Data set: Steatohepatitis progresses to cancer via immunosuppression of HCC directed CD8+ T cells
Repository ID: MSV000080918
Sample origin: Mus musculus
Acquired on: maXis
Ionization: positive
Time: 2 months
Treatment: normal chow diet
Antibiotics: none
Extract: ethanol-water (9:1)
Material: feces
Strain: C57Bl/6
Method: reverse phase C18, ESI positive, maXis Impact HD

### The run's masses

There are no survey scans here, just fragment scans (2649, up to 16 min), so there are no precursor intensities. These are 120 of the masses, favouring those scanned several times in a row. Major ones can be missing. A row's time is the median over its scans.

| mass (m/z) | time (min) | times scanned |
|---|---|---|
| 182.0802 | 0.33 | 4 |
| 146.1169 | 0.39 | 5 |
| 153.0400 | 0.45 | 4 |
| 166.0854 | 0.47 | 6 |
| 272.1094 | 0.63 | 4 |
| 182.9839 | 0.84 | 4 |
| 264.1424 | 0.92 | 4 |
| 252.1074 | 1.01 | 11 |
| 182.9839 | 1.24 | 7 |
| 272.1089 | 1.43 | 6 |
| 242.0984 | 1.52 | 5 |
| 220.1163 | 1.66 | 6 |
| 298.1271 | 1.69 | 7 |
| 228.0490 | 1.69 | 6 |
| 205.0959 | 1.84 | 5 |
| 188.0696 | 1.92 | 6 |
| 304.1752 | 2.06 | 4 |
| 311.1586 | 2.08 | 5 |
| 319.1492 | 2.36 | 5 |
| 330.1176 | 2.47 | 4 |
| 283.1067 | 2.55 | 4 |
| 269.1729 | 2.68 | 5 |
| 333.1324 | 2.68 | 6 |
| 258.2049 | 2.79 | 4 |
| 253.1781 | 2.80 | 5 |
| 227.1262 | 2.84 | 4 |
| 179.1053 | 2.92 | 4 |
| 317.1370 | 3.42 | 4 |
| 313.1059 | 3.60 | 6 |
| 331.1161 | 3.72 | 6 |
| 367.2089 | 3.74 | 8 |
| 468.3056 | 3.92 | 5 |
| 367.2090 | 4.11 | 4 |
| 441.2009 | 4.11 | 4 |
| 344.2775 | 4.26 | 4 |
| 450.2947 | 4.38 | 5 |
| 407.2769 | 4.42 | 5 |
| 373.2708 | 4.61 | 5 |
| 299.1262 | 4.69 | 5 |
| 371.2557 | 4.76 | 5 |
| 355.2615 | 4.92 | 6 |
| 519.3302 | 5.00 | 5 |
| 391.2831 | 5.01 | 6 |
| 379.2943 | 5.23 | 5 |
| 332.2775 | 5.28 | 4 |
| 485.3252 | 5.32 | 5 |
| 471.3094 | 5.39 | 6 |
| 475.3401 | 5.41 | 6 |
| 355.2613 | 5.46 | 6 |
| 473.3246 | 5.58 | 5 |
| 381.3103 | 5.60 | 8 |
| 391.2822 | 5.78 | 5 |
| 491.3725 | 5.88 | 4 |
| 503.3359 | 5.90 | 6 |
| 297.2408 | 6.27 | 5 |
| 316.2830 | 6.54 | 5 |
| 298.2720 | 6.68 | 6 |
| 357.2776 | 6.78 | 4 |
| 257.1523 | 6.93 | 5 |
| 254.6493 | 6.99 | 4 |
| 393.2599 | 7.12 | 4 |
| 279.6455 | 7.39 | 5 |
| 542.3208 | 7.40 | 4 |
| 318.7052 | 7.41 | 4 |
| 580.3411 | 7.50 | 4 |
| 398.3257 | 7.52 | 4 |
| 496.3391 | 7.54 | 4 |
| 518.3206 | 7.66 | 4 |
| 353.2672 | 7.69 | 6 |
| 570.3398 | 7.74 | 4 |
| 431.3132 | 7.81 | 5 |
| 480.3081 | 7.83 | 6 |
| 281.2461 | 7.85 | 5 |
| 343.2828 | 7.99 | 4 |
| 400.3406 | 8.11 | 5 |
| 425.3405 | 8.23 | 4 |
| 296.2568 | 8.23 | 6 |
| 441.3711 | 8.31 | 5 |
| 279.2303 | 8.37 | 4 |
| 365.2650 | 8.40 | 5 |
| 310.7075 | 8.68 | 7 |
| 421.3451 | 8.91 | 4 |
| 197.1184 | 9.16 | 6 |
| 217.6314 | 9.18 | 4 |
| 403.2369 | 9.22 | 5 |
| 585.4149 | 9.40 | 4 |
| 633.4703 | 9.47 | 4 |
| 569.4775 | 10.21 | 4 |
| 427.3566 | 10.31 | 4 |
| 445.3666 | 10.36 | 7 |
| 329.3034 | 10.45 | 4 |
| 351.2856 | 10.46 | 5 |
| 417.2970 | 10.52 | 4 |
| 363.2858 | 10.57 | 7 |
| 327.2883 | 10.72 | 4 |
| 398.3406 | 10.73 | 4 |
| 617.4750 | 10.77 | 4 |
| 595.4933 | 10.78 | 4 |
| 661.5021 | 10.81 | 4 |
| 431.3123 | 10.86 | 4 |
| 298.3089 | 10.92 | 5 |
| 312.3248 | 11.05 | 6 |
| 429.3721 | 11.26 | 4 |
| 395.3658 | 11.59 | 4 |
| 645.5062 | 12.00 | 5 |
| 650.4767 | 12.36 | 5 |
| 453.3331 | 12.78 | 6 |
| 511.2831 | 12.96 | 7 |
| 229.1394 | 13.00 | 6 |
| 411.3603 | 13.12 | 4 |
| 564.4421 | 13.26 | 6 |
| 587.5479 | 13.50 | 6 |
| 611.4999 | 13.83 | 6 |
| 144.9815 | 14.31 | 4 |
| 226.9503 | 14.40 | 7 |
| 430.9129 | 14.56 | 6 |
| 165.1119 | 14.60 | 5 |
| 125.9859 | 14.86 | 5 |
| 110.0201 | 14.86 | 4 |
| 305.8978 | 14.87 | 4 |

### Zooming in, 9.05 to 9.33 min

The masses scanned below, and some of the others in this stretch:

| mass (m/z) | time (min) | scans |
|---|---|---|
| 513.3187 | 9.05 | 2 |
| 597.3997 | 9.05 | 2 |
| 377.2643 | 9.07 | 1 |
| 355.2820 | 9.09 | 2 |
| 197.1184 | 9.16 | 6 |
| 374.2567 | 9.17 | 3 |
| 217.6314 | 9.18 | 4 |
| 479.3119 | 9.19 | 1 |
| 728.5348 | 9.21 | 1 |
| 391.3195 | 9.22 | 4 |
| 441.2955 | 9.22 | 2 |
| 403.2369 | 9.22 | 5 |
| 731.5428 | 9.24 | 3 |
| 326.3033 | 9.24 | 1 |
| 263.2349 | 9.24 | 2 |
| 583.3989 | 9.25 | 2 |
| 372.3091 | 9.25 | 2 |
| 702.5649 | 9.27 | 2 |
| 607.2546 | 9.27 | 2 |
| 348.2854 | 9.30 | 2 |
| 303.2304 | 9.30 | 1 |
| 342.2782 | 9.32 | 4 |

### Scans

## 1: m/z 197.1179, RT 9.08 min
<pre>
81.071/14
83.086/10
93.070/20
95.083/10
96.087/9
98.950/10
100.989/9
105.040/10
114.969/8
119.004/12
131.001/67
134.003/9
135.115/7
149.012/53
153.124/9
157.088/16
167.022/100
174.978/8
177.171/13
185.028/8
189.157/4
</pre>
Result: Small ions: 93.070 C7H9+, 83.086 C6H11+, 81.071 C6H9+.

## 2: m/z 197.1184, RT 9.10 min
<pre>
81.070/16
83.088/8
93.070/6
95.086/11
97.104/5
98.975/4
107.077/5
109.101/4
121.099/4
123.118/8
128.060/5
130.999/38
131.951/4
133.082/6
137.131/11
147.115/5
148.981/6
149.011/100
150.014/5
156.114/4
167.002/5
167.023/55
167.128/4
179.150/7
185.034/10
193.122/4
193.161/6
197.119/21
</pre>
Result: Small ions: 95.086 C7H11+, 93.070 C7H9+, 81.070 C6H9+.

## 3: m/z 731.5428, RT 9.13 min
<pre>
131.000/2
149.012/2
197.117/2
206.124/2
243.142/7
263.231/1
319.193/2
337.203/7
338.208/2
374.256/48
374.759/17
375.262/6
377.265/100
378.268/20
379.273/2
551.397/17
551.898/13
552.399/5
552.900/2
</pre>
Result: Best ion formula, uncertain: C42H76NaO8+. This scan alone may not settle the call. (p = 0.85)

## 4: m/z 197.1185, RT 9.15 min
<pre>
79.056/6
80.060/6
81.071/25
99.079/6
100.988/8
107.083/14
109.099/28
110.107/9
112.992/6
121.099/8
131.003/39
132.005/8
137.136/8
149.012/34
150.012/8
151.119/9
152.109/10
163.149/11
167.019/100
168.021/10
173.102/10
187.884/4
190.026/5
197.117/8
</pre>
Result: Small ions: 81.071 C6H9+.

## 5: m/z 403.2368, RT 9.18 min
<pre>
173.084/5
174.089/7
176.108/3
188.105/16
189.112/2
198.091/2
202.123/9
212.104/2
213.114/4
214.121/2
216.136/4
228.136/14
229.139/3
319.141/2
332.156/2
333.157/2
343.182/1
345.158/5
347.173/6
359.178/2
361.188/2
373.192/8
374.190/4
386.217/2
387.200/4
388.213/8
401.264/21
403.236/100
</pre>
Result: Best ion formula, uncertain: C26H31N2O2+. This scan alone may not settle the call. (p = 0.68).
Peak assignments:
  m/z 174.089 C11H12NO+
  m/z 176.108 C11H14NO+
  m/z 188.105 C12H14NO+
  m/z 198.091 C13H12NO+
  m/z 202.123 C13H16NO+
  m/z 212.104 C14H14NO+
  m/z 214.121 C14H16NO+
  m/z 216.136 C14H18NO+
  m/z 228.136 C15H18NO+
  m/z 319.141 C20H19N2O2+ (loss of C6H12)
  m/z 333.157 C21H21N2O2+ (loss of C5H10)
  m/z 343.182 C23H23N2O+ (loss of C3H8O)
  m/z 345.158 C22H21N2O2+ (loss of C4H10)
  m/z 347.173 C22H23N2O2+ (loss of C4H8)
  m/z 361.188 C23H25N2O2+ (loss of C3H6)
  m/z 373.192 C24H25N2O2+ (loss of C2H6)
  m/z 403.236 precursor

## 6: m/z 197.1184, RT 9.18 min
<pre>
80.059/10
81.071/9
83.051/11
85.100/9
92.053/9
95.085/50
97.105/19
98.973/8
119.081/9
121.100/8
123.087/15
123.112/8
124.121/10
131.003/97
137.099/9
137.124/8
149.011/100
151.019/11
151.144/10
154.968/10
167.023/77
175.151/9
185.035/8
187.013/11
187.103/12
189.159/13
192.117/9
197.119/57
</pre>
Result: Small ions: 95.085 C7H11+, 85.100 C6H13+.

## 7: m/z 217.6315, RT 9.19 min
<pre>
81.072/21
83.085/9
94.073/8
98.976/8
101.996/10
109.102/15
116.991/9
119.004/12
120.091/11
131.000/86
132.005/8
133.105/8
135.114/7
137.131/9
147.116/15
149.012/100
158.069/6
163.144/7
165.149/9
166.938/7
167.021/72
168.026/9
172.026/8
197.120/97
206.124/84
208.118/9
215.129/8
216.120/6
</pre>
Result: Not annotated.

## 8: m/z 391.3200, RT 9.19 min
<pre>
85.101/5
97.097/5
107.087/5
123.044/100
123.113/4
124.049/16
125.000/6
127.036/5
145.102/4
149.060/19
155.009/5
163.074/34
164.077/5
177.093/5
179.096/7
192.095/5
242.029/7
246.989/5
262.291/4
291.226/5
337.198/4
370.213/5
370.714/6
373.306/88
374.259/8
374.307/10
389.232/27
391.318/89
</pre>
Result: Likely formula C25H42O3 ([M+H]+, ion C25H43O3+). (p = 0.71).
Peak assignments:
  m/z 85.101 C6H13+
  m/z 107.087 C8H11+
  m/z 123.044 C7H7O2+
  m/z 149.060 C9H9O2+
  m/z 163.074 C10H11O2+
  m/z 373.306 C25H41O2+ (loss of H2O)
  m/z 391.318 precursor

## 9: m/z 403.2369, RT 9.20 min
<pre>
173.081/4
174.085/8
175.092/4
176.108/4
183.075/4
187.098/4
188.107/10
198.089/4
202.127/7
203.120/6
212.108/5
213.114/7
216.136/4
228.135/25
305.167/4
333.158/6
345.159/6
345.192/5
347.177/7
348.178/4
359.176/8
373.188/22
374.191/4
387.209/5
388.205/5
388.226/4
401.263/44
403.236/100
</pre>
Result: Best ion formula, uncertain: C26H31N2O2+. This scan alone may not settle the call.

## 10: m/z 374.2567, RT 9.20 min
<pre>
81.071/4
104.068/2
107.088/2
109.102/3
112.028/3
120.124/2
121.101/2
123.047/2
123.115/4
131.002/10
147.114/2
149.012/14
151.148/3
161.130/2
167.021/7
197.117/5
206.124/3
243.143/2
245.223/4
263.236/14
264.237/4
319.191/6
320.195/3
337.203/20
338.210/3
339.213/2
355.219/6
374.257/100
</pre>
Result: Small ions: 151.148 C11H19+, 121.101 C9H13+, 81.071 C6H9+.

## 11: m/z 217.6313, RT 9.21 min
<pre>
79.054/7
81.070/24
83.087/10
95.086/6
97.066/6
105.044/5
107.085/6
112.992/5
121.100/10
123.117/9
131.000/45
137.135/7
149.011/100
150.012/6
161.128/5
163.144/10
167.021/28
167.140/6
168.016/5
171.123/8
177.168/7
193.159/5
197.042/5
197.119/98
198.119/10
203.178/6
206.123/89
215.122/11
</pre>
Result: Unassigned.

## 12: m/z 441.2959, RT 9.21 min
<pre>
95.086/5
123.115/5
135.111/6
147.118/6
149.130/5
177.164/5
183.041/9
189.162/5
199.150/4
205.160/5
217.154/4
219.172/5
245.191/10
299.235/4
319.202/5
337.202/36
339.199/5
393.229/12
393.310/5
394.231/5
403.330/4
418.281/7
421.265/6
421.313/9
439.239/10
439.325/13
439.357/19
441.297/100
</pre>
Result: Best ion formula, uncertain: C21H46O7P+. This scan alone may not settle the call.

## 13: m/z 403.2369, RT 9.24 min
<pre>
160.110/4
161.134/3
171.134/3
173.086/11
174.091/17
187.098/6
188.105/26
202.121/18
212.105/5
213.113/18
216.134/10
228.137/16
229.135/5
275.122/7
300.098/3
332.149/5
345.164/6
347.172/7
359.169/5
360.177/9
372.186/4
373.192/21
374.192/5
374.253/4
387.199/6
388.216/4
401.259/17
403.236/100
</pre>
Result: Best ion formula, uncertain: C26H31N2O2+. This scan alone may not settle the call. (p = 0.69).
Peak assignments:
  m/z 160.110 C11H14N+
  m/z 174.091 C11H12NO+
  m/z 188.105 C12H14NO+
  m/z 202.121 C13H16NO+
  m/z 212.105 C14H14NO+
  m/z 228.137 C15H18NO+
  m/z 347.172 C22H23N2O2+ (loss of C4H8)
  m/z 373.192 C24H25N2O2+ (loss of C2H6)
  m/z 403.236 precursor

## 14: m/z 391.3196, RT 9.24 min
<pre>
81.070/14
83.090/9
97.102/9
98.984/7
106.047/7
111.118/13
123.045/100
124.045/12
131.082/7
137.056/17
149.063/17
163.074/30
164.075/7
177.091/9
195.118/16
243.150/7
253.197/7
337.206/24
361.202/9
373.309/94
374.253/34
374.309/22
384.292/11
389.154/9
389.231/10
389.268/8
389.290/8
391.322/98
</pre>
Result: Best ion formula, uncertain: C25H43O3+. (p = 0.84).
Peak assignments:
  m/z 81.070 C6H9+
  m/z 97.102 C7H13+
  m/z 111.118 C8H15+
  m/z 123.045 C7H7O2+
  m/z 163.074 C10H11O2+
  m/z 177.091 C11H13O2+
  m/z 373.309 C25H41O2+ (loss of H2O)
  m/z 391.322 precursor

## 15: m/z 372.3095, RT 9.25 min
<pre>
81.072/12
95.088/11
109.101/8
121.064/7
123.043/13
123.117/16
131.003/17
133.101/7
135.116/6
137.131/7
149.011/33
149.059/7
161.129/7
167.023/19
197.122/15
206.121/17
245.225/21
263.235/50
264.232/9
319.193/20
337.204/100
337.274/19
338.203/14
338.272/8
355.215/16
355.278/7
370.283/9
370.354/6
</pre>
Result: Composition C21H42NO4+; not identified further. Some main peaks are unassigned, so the spectrum may be mixed.

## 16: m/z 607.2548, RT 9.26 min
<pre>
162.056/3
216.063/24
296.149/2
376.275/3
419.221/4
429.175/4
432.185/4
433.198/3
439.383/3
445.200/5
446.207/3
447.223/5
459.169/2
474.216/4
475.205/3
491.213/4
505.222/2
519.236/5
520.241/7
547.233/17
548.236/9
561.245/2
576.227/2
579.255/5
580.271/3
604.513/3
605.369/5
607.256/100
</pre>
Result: Precursor loses CO to 579.255, CH2O2 to 561.245, C2H4O2 to 547.233, C6H10O5 to 445.200.

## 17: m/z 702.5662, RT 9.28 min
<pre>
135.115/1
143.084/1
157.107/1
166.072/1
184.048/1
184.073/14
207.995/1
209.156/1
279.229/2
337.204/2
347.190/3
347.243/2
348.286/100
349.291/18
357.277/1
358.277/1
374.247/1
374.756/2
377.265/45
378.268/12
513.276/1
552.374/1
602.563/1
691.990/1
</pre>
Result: Best ion formula, uncertain: C43H76NO6+. This scan alone may not settle the call. (p = 0.79).
Peak assignments:
  m/z 348.286 C22H38NO2+
  m/z 377.265 C23H37O4+

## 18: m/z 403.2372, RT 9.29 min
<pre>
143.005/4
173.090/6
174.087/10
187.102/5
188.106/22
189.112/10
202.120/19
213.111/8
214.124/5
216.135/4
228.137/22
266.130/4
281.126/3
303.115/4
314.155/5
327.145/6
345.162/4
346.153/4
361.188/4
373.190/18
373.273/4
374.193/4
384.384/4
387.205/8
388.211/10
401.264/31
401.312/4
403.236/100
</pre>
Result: Possibly a dimer of the ion at 202.120. Precursor loses C3H6 to 361.188.

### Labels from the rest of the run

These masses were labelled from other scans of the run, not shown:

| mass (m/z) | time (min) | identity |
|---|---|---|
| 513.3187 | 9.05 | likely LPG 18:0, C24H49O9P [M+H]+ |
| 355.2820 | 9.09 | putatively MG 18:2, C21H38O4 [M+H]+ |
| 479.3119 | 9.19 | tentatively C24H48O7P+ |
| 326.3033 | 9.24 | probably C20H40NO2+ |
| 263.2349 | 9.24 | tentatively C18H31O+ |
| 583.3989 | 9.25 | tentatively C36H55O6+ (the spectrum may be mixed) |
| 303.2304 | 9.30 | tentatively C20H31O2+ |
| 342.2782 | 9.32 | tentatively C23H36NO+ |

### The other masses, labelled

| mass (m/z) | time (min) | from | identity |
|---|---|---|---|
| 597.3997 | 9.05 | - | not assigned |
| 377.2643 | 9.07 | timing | probably [M+Na]+ of the molecule that gives 355.2820 (putatively MG 18:2) |
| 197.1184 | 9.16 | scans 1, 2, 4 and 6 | not assigned |
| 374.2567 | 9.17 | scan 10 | not assigned |
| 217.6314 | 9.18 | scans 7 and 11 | not assigned |
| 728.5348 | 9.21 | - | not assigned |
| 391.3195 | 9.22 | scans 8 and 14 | probably C25H42O3 [M+H]+ |
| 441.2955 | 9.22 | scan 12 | tentatively C21H46O7P+ |
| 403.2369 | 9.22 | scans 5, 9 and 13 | tentatively C26H31N2O2+ |
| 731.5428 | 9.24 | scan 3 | tentatively C42H76NaO8+ |
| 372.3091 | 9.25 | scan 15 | probably C21H42NO4+ (the spectrum may be mixed) |
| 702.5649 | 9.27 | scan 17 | tentatively C43H76NO6+ |
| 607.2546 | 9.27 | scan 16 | not assigned |
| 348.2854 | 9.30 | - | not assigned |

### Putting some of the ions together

- At 9.09 min, 2 masses probably come from one molecule, putatively MG 18:2 (C21H38O4): 355.2820 [M+H]+ and 377.2643 [M+Na]+.